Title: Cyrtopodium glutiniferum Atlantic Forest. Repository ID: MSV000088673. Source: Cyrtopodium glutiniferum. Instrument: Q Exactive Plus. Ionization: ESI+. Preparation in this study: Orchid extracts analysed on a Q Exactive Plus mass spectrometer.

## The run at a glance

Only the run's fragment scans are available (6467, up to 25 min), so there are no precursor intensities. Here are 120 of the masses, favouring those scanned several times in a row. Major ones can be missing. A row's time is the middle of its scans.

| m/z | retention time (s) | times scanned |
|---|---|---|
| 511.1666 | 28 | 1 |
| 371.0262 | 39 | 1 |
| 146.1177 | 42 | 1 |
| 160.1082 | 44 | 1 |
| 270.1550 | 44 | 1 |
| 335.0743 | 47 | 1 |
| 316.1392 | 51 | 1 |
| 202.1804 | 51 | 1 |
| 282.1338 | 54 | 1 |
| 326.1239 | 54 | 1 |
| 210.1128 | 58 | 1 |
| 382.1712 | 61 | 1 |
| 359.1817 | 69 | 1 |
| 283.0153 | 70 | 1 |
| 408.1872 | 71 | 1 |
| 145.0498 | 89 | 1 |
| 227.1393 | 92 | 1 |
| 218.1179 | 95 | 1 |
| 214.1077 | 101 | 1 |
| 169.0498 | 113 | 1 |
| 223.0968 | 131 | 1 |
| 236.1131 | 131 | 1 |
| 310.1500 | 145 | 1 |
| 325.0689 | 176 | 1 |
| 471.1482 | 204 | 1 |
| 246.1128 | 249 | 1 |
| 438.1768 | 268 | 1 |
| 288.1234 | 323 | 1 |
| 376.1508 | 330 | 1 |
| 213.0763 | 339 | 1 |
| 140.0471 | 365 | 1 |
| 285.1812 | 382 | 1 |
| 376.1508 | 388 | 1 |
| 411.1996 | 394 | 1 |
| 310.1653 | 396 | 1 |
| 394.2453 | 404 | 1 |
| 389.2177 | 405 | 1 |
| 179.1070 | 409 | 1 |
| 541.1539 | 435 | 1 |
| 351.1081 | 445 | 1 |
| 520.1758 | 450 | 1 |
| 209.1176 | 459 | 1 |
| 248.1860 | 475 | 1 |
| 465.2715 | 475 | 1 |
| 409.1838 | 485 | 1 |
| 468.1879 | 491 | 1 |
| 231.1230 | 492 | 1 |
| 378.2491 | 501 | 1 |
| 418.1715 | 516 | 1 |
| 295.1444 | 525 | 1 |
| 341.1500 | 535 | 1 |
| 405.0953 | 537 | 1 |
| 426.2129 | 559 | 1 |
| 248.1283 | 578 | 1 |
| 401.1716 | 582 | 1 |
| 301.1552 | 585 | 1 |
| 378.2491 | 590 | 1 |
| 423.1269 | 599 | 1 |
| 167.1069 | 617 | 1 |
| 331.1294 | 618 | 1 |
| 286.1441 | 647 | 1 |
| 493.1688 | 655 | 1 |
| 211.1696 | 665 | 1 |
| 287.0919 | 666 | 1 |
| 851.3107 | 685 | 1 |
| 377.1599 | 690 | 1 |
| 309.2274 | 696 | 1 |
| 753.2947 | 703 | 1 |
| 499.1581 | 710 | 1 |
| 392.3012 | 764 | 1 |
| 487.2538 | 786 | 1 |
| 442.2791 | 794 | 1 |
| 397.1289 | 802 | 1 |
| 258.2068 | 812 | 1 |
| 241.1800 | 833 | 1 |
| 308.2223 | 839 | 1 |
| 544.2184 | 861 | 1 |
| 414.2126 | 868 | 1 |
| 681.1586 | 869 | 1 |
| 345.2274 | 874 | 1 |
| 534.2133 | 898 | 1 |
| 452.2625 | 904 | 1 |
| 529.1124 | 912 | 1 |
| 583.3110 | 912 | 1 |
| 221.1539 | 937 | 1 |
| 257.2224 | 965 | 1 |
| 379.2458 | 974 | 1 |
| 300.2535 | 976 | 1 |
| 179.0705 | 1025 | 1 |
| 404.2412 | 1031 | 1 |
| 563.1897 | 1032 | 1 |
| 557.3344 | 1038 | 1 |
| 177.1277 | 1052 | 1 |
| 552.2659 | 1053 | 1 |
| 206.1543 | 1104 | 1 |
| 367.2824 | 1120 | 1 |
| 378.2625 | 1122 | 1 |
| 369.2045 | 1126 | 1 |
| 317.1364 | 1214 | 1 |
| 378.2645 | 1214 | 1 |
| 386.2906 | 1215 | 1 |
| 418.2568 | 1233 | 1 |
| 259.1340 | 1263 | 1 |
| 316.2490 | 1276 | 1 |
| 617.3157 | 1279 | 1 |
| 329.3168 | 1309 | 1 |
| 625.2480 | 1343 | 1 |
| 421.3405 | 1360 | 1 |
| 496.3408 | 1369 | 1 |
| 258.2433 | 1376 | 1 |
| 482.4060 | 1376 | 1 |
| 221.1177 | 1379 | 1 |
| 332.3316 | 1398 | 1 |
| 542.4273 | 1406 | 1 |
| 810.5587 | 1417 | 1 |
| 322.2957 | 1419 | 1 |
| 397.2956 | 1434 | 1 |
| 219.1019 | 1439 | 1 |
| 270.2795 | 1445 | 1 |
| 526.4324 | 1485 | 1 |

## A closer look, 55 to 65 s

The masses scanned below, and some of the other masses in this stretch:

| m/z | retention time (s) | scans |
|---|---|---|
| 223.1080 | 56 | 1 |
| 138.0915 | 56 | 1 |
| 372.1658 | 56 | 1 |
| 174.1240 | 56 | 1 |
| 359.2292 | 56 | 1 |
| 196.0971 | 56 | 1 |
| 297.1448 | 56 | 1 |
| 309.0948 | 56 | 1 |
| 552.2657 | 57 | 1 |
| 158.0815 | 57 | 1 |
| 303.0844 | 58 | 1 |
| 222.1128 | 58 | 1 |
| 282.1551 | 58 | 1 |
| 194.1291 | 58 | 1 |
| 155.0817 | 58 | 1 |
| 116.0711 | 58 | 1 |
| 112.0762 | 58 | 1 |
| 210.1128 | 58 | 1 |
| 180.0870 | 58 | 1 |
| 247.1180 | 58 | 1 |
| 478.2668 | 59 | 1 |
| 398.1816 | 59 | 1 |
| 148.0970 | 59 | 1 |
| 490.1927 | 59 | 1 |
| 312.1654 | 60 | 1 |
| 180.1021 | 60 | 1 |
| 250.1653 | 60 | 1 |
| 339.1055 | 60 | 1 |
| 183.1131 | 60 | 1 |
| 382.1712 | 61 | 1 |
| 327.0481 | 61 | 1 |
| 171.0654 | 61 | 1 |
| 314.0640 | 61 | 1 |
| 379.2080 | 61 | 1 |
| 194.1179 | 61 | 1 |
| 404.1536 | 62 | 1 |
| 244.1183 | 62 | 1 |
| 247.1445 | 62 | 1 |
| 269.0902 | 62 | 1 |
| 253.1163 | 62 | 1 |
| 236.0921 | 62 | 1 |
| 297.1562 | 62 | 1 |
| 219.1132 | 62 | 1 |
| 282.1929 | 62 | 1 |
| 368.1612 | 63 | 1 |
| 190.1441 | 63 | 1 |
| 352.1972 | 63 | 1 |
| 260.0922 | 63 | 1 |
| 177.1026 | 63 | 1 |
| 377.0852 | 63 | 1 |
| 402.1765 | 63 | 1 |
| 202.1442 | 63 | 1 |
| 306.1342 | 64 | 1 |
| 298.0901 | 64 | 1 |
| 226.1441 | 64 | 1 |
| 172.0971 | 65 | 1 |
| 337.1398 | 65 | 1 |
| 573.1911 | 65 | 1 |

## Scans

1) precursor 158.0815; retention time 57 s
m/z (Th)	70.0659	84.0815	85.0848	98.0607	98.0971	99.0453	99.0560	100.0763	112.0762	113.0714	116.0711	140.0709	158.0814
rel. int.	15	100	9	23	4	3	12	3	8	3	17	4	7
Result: The ion is C7H12NO3+. Confidence 0.99.
Peak formulas, by exact mass: m/z 70.0659 C4H8N+ (C3H4O3 lost) | m/z 84.0815 C5H10N+ (C2H2O3 lost) | m/z 98.0607 C5H8NO+ (C2H4O2 lost) | m/z 112.0762 C6H10NO+ (CH2O2 lost) | m/z 116.0711 C5H10NO2+ (C2H2O lost) | m/z 158.0814 C7H12NO3+ precursor

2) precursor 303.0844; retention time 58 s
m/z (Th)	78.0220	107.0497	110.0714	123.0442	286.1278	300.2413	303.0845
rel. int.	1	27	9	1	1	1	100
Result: C11H20KO7+; most likely C11H20O7 as [M+K]+. No structure assigned. This ion alone may not settle the call. Confidence 0.92.
Peak formulas, by exact mass: m/z 107.0497 C7H7O+ | m/z 123.0442 C7H7O2+ | m/z 303.0845 C11H20KO7+ precursor

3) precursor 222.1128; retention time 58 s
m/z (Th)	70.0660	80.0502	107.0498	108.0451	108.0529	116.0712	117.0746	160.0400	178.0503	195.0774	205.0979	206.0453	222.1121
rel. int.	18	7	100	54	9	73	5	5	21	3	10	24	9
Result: C12H16NO3+; most likely C12H15NO3 as [M+H]+. No structure assigned. Confidence 0.90.
Peak formulas, by exact mass: m/z 70.0660 C4H8N+ | m/z 80.0502 C5H6N+ | m/z 107.0498 C7H7O+ | m/z 108.0451 C6H6NO+ | m/z 116.0712 C5H10NO2+ | m/z 160.0400 C9H6NO2+ | m/z 178.0503 C9H8NO3+ (C3H8 lost) | m/z 222.1121 C12H16NO3+ precursor

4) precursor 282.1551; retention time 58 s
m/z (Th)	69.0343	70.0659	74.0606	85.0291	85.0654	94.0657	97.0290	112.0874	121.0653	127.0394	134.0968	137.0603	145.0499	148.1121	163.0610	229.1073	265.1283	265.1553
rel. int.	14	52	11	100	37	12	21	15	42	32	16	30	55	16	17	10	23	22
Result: Comes out with scan 2, and together they fit one molecule, C11H20O7, as [M+K]+ there and [M+NH4]+ here. So this ion is probably C11H24NO7+.
Peak formulas, by exact mass: m/z 69.0343 C4H5O+ | m/z 85.0291 C4H5O2+ | m/z 85.0654 C5H9O+ | m/z 97.0290 C5H5O2+ | m/z 121.0653 C8H9O+ | m/z 127.0394 C6H7O3+ | m/z 137.0603 C8H9O2+ | m/z 145.0499 C6H9O4+ | m/z 163.0610 C6H11O5+ | m/z 229.1073 C11H17O5+ (2 H2O + NH3 lost)

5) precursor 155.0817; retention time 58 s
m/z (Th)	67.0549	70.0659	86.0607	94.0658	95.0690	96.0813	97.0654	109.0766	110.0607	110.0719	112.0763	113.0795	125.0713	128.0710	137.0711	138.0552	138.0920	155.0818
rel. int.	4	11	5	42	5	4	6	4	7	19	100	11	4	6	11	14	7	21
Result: C7H11N2O2+; most likely C7H10N2O2 as [M+H]+. No structure assigned. Confidence 0.78.
Peak formulas, by exact mass: m/z 67.0549 C5H7+ (C2H4N2O2 lost) | m/z 70.0659 C4H8N+ (C3H3NO2 lost) | m/z 86.0607 C4H8NO+ (C3H3NO lost) | m/z 94.0658 C6H8N+ (CH3NO2 lost) | m/z 96.0813 C6H10N+ (CHNO2 lost) | m/z 97.0654 C6H9O+ (CH2N2O lost) | m/z 110.0607 C6H8NO+ (CH3NO lost) | m/z 112.0763 C6H10NO+ (HNCO lost) | m/z 128.0710 C6H10NO2+ (HCN lost) | m/z 137.0711 C7H9N2O+ (H2O lost) | m/z 138.0552 C7H8NO2+ (NH3 lost) | m/z 155.0818 C7H11N2O2+ precursor

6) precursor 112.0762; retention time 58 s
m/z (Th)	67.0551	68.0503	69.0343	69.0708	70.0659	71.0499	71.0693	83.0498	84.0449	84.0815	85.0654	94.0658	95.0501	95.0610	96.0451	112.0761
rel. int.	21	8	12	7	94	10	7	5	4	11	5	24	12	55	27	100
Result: The ion is C6H10NO+. Confidence 1.00.
Candidates, with the chance of each: vigabatrin, C=CC(N)CCC(=O)O as [M+H-H2O]+, p=0.18 | 1,2,3,6-tetrahydroazepin-7-one, O=C1CC=CCCN1 as [M+H]+, p=0.10 | 4-methyl-2,5-dihydro-1H-pyridin-6-one, CC1=CCNC(=O)C1 as [M+H]+, p=0.07 | 4-prop-1-en-2-ylazetidin-2-one, C=C(C)C1CC(=O)N1 as [M+H]+, p=0.03 | something else, p=0.62
Peak formulas, by exact mass: m/z 67.0551 C5H7+ (CH3NO lost) | m/z 68.0503 C4H6N+ (C2H4O lost) | m/z 69.0343 C4H5O+ (C2H5N lost) | m/z 69.0708 C5H9+ (HNCO lost) | m/z 70.0659 C4H8N+ (C2H2O lost) | m/z 71.0499 C4H7O+ (C2H3N lost) | m/z 83.0498 C5H7O+ (CH3N lost) | m/z 84.0815 C5H10N+ (CO lost) | m/z 85.0654 C5H9O+ (HCN lost) | m/z 94.0658 C6H8N+ (H2O lost) | m/z 95.0501 C6H7O+ (NH3 lost) | m/z 96.0451 C5H6NO+ (CH4 lost) | m/z 112.0761 C6H10NO+ precursor

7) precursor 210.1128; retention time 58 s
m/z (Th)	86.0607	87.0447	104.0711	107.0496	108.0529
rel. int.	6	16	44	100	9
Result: The ion is C11H16NO3+. Confidence 1.00.
Peak formulas, by exact mass: m/z 86.0607 C4H8NO+ | m/z 87.0447 C4H7O2+ | m/z 104.0711 C4H10NO2+ | m/z 107.0496 C7H7O+

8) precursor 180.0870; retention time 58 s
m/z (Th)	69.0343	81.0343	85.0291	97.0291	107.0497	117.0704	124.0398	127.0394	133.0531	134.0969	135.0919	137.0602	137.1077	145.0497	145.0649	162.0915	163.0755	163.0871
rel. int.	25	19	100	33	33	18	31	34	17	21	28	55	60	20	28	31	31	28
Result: The ion is C6H14NO5+.

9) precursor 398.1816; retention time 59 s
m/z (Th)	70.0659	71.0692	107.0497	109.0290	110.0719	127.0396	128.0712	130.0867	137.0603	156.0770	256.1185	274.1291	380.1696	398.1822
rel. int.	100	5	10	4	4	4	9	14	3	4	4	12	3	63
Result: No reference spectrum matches. Formula candidates: C19H28NO8+ 0.78. Under C19H28NO8+: fragment formulas: 274.1291 C12H20NO6+, 256.1185 C12H18NO5+, 130.0867 C6H12NO2+, 128.0712 C6H10NO2+, 109.0290 C6H5O2+, 107.0497 C7H7O+, 70.0659 C4H8N+.

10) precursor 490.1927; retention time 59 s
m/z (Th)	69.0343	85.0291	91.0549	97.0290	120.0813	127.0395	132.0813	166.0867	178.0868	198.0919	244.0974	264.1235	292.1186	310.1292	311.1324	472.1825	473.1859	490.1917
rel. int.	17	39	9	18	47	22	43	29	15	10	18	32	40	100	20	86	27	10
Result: The ion is C21H32NO12+. Confidence 1.00.
Peak formulas, by exact mass: m/z 69.0343 C4H5O+ | m/z 85.0291 C4H5O2+ | m/z 91.0549 C7H7+ | m/z 97.0290 C5H5O2+ | m/z 120.0813 C8H10N+ | m/z 127.0395 C6H7O3+ | m/z 132.0813 C9H10N+ | m/z 166.0867 C9H12NO2+ | m/z 178.0868 C10H12NO2+ | m/z 198.0919 C13H12NO+ | m/z 244.0974 C14H14NO3+ | m/z 264.1235 C14H18NO4+ | m/z 292.1186 C15H18NO5+ | m/z 310.1292 C15H20NO6+ | m/z 472.1825 C21H30NO11+ (H2O lost) | m/z 490.1917 C21H32NO12+ precursor

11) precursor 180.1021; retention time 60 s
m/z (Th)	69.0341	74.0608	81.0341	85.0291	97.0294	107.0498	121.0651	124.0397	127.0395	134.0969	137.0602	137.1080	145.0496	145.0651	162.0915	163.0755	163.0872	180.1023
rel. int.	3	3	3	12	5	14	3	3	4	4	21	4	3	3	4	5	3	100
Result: Precursor ion composition C10H14NO2+; no structure assigned.
Peak formulas, by exact mass: m/z 69.0341 C4H5O+ | m/z 74.0608 C3H8NO+ | m/z 81.0341 C5H5O+ (C5H9NO lost) | m/z 85.0291 C4H5O2+ (C6H9N lost) | m/z 97.0294 C5H5O2+ (C5H9N lost) | m/z 107.0498 C7H7O+ (C3H7NO lost) | m/z 121.0651 C8H9O+ (C2H5NO lost) | m/z 124.0397 C6H6NO2+ (C4H8 lost) | m/z 134.0969 C9H12N+ (CH2O2 lost) | m/z 137.0602 C8H9O2+ (C2H5N lost) | m/z 145.0651 C10H9O+ (H2O + NH3 lost) | m/z 162.0915 C10H12NO+ (H2O lost) | m/z 163.0755 C10H11O2+ (NH3 lost) | m/z 180.1023 C10H14NO2+ precursor

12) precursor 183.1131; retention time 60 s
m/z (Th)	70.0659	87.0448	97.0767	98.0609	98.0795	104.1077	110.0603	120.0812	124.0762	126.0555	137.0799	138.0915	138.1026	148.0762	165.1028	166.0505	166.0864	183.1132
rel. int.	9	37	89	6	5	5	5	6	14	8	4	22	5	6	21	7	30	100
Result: Tentative composition C9H15N2O2+. Confidence 0.65.
Peak formulas, by exact mass: m/z 70.0659 C4H8N+ | m/z 87.0448 C4H7O2+ (C5H8N2 lost) | m/z 97.0767 C5H9N2+ (C4H6O2 lost) | m/z 98.0609 C5H8NO+ (C4H7NO lost) | m/z 110.0603 C6H8NO+ (C3H7NO lost) | m/z 120.0812 C8H10N+ (CH5NO2 lost) | m/z 124.0762 C7H10NO+ (C2H5NO lost) | m/z 126.0555 C6H8NO2+ (C3H7N lost) | m/z 138.0915 C8H12NO+ (CH3NO lost) | m/z 148.0762 C9H10NO+ (H2O + NH3 lost) | m/z 165.1028 C9H13N2O+ (H2O lost) | m/z 166.0864 C9H12NO2+ (NH3 lost) | m/z 183.1132 C9H15N2O2+ precursor

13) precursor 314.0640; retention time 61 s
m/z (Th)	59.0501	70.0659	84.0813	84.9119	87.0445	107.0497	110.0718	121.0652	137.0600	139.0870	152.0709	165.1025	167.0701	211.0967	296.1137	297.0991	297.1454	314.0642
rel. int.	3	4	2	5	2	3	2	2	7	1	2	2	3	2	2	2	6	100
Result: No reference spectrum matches. No formula scored well. Small ions: 152.0709 C8H10NO2+, 139.0870 C7H11N2O+, 121.0652 C8H9O+, 110.0718 C5H8N3+, 107.0497 C7H7O+, 87.0445 C4H7O2+, 84.0813 C5H10N+, 70.0659 C4H8N+.

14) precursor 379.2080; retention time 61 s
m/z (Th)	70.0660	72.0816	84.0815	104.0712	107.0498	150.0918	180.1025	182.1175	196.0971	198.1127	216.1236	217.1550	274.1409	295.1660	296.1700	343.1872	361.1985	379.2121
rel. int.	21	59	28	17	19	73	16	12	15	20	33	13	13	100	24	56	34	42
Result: C16H31N2O8+; most likely C16H30N2O8 as [M+H]+. No structure assigned. Confidence 0.96. Likely class: Carboxylic acids and derivatives.
Candidates for C16H30N2O8 [M+H]+, with the chance of each: CC(C)C(NC(=O)C(NCC(=O)C(O)C(O)C(O)CO)C(C)C)C(=O)O (in silico), p=0.12 | CC(C)C(NC(=O)C(NCC1(O)OC(CO)C(O)C1O)C(C)C)C(=O)O (in silico), p=0.04 | something else, p=0.84
Peak formulas, by exact mass: m/z 70.0660 C4H8N+ | m/z 72.0816 C4H10N+ | m/z 84.0815 C5H10N+ | m/z 104.0712 C4H10NO2+ | m/z 107.0498 C7H7O+ | m/z 150.0918 C9H12NO+ | m/z 180.1025 C10H14NO2+ | m/z 182.1175 C10H16NO2+ | m/z 196.0971 C10H14NO3+ | m/z 198.1127 C10H16NO3+ | m/z 216.1236 C10H18NO4+ | m/z 217.1550 C10H21N2O3+ | m/z 295.1660 C15H23N2O4+ | m/z 343.1872 C16H27N2O6+ (2 H2O lost) | m/z 361.1985 C16H29N2O7+ (H2O lost) | m/z 379.2121 C16H31N2O8+ precursor

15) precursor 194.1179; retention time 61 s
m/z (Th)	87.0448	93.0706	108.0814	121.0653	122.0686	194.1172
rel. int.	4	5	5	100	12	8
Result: The ion is C11H16NO2+. Confidence 1.00.
Peak formulas, by exact mass: m/z 93.0706 C7H9+ | m/z 108.0814 C7H10N+ (C4H6O2 lost) | m/z 121.0653 C8H9O+ (C3H7NO lost) | m/z 194.1172 C11H16NO2+ precursor

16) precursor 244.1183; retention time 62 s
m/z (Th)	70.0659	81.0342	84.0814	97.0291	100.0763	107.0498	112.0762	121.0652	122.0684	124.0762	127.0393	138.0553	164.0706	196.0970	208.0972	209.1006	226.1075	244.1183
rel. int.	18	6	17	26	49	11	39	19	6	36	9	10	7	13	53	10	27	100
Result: The ion is C11H18NO5+. Confidence 0.99.
Peak formulas, by exact mass: m/z 70.0659 C4H8N+ | m/z 81.0342 C5H5O+ | m/z 84.0814 C5H10N+ | m/z 97.0291 C5H5O2+ | m/z 100.0763 C5H10NO+ | m/z 107.0498 C7H7O+ | m/z 112.0762 C6H10NO+ | m/z 121.0652 C8H9O+ | m/z 124.0762 C7H10NO+ | m/z 127.0393 C6H7O3+ | m/z 138.0553 C7H8NO2+ | m/z 164.0706 C9H10NO2+ | m/z 196.0970 C10H14NO3+ (CH4O2 lost) | m/z 208.0972 C11H14NO3+ (2 H2O lost) | m/z 226.1075 C11H16NO4+ (H2O lost) | m/z 244.1183 C11H18NO5+ precursor

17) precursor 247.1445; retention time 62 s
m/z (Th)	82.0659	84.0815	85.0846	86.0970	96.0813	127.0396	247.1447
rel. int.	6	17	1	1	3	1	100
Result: The ion is C14H19N2O2+. Confidence 0.99.
Peak formulas, by exact mass: m/z 82.0659 C5H8N+ | m/z 84.0815 C5H10N+ | m/z 86.0970 C5H12N+ | m/z 96.0813 C6H10N+ | m/z 247.1447 C14H19N2O2+ precursor

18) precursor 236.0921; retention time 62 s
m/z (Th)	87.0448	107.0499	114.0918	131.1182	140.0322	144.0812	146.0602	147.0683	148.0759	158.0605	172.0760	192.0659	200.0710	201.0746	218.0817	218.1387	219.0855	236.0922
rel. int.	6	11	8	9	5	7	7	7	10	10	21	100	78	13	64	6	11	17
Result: The ion is C12H14NO4+. Confidence 1.00.
Peak formulas, by exact mass: m/z 87.0448 C4H7O2+ | m/z 107.0499 C7H7O+ | m/z 144.0812 C10H10N+ (C2H4O4 lost) | m/z 146.0602 C9H8NO+ (C3H6O3 lost) | m/z 148.0759 C9H10NO+ (C3H4O3 lost) | m/z 158.0605 C10H8NO+ (C2H6O3 lost) | m/z 172.0760 C11H10NO+ (CH2O2 + H2O lost) | m/z 192.0659 C10H10NO3+ (C2H4O lost) | m/z 200.0710 C12H10NO2+ (2 H2O lost) | m/z 218.0817 C12H12NO3+ (H2O lost) | m/z 236.0922 C12H14NO4+ precursor

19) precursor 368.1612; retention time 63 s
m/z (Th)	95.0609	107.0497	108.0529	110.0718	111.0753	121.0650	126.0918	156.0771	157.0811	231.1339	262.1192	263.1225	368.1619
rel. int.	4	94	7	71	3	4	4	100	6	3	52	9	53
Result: C20H22N3O4+ fits the precursor's mass; [M+H]+ of C20H21N3O4. Structure not assigned.
Peak formulas, by exact mass: m/z 107.0497 C7H7O+ | m/z 110.0718 C5H8N3+ | m/z 121.0650 C8H9O+ | m/z 156.0771 C6H10N3O2+ | m/z 262.1192 C13H16N3O3+ | m/z 368.1619 C20H22N3O4+ precursor

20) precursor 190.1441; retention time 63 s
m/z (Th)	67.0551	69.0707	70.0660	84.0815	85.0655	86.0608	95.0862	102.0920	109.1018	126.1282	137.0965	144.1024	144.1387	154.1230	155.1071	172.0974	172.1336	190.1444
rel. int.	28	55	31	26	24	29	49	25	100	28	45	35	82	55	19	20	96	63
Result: The ion is C9H20NO3+. Confidence 1.00.
Peak formulas, by exact mass: m/z 67.0551 C5H7+ | m/z 69.0707 C5H9+ | m/z 70.0660 C4H8N+ | m/z 84.0815 C5H10N+ | m/z 85.0655 C5H9O+ | m/z 86.0608 C4H8NO+ | m/z 95.0862 C7H11+ | m/z 102.0920 C5H12NO+ (C4H8O2 lost) | m/z 109.1018 C8H13+ | m/z 126.1282 C8H16N+ (CH2O2 + H2O lost) | m/z 137.0965 C9H13O+ (2 H2O + NH3 lost) | m/z 144.1024 C7H14NO2+ (C2H6O lost) | m/z 144.1387 C8H18NO+ (CH2O2 lost) | m/z 154.1230 C9H16NO+ (2 H2O lost) | m/z 155.1071 C9H15O2+ (H2O + NH3 lost) | m/z 172.1336 C9H18NO2+ (H2O lost) | m/z 190.1444 C9H20NO3+ precursor

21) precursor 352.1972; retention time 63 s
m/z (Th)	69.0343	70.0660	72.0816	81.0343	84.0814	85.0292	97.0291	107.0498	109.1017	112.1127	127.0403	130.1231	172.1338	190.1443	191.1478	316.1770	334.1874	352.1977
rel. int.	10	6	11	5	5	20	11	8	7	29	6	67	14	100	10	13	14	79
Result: The ion is C15H30NO8+. Confidence 0.98.
Peak formulas, by exact mass: m/z 69.0343 C4H5O+ | m/z 70.0660 C4H8N+ | m/z 72.0816 C4H10N+ | m/z 81.0343 C5H5O+ | m/z 84.0814 C5H10N+ | m/z 85.0292 C4H5O2+ | m/z 97.0291 C5H5O2+ | m/z 107.0498 C7H7O+ | m/z 109.1017 C8H13+ | m/z 112.1127 C7H14N+ | m/z 127.0403 C6H7O3+ | m/z 130.1231 C7H16NO+ | m/z 172.1338 C9H18NO2+ | m/z 190.1443 C9H20NO3+ | m/z 316.1770 C15H26NO6+ (2 H2O lost) | m/z 334.1874 C15H28NO7+ (H2O lost) | m/z 352.1977 C15H30NO8+ precursor

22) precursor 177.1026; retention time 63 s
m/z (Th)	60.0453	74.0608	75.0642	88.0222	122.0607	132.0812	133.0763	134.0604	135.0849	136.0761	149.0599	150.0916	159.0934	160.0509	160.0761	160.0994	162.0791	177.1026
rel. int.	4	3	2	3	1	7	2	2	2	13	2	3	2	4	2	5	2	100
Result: The ion is C10H13N2O+. Confidence 0.97.
Peak formulas, by exact mass: m/z 60.0453 C2H6NO+ | m/z 74.0608 C3H8NO+ | m/z 122.0607 C7H8NO+ (C3H5N lost) | m/z 132.0812 C9H10N+ (CH3NO lost) | m/z 133.0763 C8H9N2+ (C2H4O lost) | m/z 134.0604 C8H8NO+ (C2H5N lost) | m/z 136.0761 C8H10NO+ (C2H3N lost) | m/z 150.0916 C9H12NO+ (HCN lost) | m/z 159.0934 C10H11N2+ (H2O lost) | m/z 160.0761 C10H10NO+ (NH3 lost) | m/z 160.0994 C10H12N2+• | m/z 162.0791 C9H10N2O+• | m/z 177.1026 C10H13N2O+ precursor

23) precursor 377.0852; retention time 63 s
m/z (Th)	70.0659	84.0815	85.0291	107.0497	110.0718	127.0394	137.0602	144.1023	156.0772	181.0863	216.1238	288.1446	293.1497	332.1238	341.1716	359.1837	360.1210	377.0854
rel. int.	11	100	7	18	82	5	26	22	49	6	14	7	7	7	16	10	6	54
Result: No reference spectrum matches. No formula scored well. Small ions: 156.0772 C6H10N3O2+, 144.1023 C7H14NO2+, 127.0394 C6H7O3+, 110.0718 C5H8N3+, 107.0497 C7H7O+, 85.0291 C4H5O2+, 84.0815 C5H10N+, 70.0659 C4H8N+.

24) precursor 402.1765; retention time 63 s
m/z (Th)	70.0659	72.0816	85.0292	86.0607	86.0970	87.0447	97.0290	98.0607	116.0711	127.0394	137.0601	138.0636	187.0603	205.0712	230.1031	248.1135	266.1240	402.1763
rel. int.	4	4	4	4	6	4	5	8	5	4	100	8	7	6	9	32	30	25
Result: The ion is C18H28NO9+. Confidence 0.96.
Peak formulas, by exact mass: m/z 70.0659 C4H8N+ | m/z 72.0816 C4H10N+ | m/z 85.0292 C4H5O2+ | m/z 86.0607 C4H8NO+ | m/z 86.0970 C5H12N+ | m/z 87.0447 C4H7O2+ | m/z 97.0290 C5H5O2+ | m/z 98.0607 C5H8NO+ | m/z 116.0711 C5H10NO2+ | m/z 127.0394 C6H7O3+ | m/z 137.0601 C8H9O2+ | m/z 187.0603 C8H11O5+ | m/z 205.0712 C8H13O6+ | m/z 230.1031 C10H16NO5+ | m/z 248.1135 C10H18NO6+ | m/z 266.1240 C10H20NO7+ | m/z 402.1763 C18H28NO9+ precursor

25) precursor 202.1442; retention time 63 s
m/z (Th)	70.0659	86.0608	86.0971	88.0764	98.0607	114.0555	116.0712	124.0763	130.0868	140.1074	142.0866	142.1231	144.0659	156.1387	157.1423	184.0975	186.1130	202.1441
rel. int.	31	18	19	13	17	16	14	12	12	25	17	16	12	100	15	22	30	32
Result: C10H20NO3+; most likely C10H19NO3 as [M+H]+. No structure assigned. Confidence 0.98. Likely class: Carboxylic acids and derivatives.
Peak formulas, by exact mass: m/z 70.0659 C4H8N+ | m/z 86.0608 C4H8NO+ | m/z 86.0971 C5H12N+ | m/z 88.0764 C4H10NO+ | m/z 98.0607 C5H8NO+ | m/z 114.0555 C5H8NO2+ (C5H12O lost) | m/z 116.0712 C5H10NO2+ (C5H10O lost) | m/z 124.0763 C7H10NO+ | m/z 130.0868 C6H12NO2+ (C4H8O lost) | m/z 140.1074 C8H14NO+ (C2H6O2 lost) | m/z 142.0866 C7H12NO2+ (C3H8O lost) | m/z 142.1231 C8H16NO+ (C2H4O2 lost) | m/z 144.0659 C6H10NO3+ (C4H10 lost) | m/z 156.1387 C9H18NO+ (CH2O2 lost) | m/z 186.1130 C9H16NO3+ (CH4 lost) | m/z 202.1441 C10H20NO3+ precursor

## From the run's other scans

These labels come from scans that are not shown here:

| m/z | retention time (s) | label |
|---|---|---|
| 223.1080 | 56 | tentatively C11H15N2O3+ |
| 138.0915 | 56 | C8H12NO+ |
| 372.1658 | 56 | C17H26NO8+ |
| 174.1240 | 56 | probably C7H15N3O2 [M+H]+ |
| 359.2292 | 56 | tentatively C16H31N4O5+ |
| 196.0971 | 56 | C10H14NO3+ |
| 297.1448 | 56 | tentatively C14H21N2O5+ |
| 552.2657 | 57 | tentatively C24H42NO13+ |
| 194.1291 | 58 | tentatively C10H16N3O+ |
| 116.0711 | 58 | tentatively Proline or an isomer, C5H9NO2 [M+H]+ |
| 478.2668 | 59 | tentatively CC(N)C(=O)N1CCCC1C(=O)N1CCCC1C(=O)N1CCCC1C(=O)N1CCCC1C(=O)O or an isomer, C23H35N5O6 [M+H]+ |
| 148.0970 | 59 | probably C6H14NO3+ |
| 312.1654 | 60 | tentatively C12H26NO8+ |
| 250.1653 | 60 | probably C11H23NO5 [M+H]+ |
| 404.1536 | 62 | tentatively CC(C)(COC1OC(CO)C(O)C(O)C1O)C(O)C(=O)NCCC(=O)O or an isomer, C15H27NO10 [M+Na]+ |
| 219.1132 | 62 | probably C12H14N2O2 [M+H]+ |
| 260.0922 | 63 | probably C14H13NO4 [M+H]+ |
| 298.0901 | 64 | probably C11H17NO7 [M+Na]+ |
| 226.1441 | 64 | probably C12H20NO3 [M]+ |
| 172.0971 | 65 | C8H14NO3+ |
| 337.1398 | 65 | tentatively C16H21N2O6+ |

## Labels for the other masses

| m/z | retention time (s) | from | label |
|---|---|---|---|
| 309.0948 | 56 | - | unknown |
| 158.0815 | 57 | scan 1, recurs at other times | C7H12NO3+ (perhaps background, or a peak's tail) |
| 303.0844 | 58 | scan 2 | probably C11H20O7 [M+K]+ |
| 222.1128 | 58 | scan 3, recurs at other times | probably C12H15NO3 [M+H]+ (perhaps background, or a peak's tail) |
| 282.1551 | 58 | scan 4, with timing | probably [M+NH4]+ of the molecule that gives 303.0844 (C11H20O7) |
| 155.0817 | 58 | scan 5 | probably C7H10N2O2 [M+H]+ |
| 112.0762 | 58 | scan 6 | C6H10NO+ |
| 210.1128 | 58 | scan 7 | C11H16NO3+ |
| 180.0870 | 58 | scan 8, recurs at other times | probably C6H14NO5+ (perhaps background, or a peak's tail) |
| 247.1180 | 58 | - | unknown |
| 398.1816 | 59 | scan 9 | unknown |
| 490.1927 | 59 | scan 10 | C21H32NO12+ |
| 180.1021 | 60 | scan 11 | C10H14NO2+ |
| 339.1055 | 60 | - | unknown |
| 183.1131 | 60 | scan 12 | tentatively C9H15N2O2+ |
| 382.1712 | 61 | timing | probably [M+H]+ of the molecule that gives 404.1536 (C15H27NO10) |
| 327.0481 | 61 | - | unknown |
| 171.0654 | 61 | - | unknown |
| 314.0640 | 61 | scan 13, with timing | probably [M+K]+ of the molecule that gives 298.0901 (C11H17NO7) |
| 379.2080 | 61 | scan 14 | probably C16H30N2O8 [M+H]+ |
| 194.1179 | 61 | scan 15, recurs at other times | C11H16NO2+ (perhaps background, or a peak's tail) |
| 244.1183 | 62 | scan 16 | C11H18NO5+ |
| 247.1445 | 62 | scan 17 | C14H19N2O2+ |
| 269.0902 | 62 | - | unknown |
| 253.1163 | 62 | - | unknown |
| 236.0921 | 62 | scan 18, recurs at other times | C12H14NO4+ (perhaps background, or a peak's tail) |
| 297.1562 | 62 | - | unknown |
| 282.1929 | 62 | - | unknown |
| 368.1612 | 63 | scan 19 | probably C20H21N3O4 [M+H]+ |
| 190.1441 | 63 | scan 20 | C9H20NO3+ |
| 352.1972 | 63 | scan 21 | C15H30NO8+ |
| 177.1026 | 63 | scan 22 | C10H13N2O+ |
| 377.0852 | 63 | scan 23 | unknown |
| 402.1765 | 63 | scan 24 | C18H28NO9+ |
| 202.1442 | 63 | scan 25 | probably C10H19NO3 [M+H]+ |
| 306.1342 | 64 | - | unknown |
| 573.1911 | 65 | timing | probably [2M+Na]+ of the molecule that gives 298.0901 (C11H17NO7) |

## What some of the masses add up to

- At 58 s, 2 masses probably come from one molecule, C11H20O7: 303.0844 [M+K]+ and 282.1551 [M+NH4]+.
- At 62 s, 2 masses probably come from one molecule, tentatively CC(C)(COC1OC(CO)C(O)C(O)C1O)C(O)C(=O)NCCC(=O)O or an isomer (C15H27NO10): 404.1536 [M+Na]+ and 382.1712 [M+H]+.
- At 64 s, 3 masses probably come from one molecule, C11H17NO7: 298.0901 [M+Na]+, 314.0640 [M+K]+ and 573.1911 [2M+Na]+.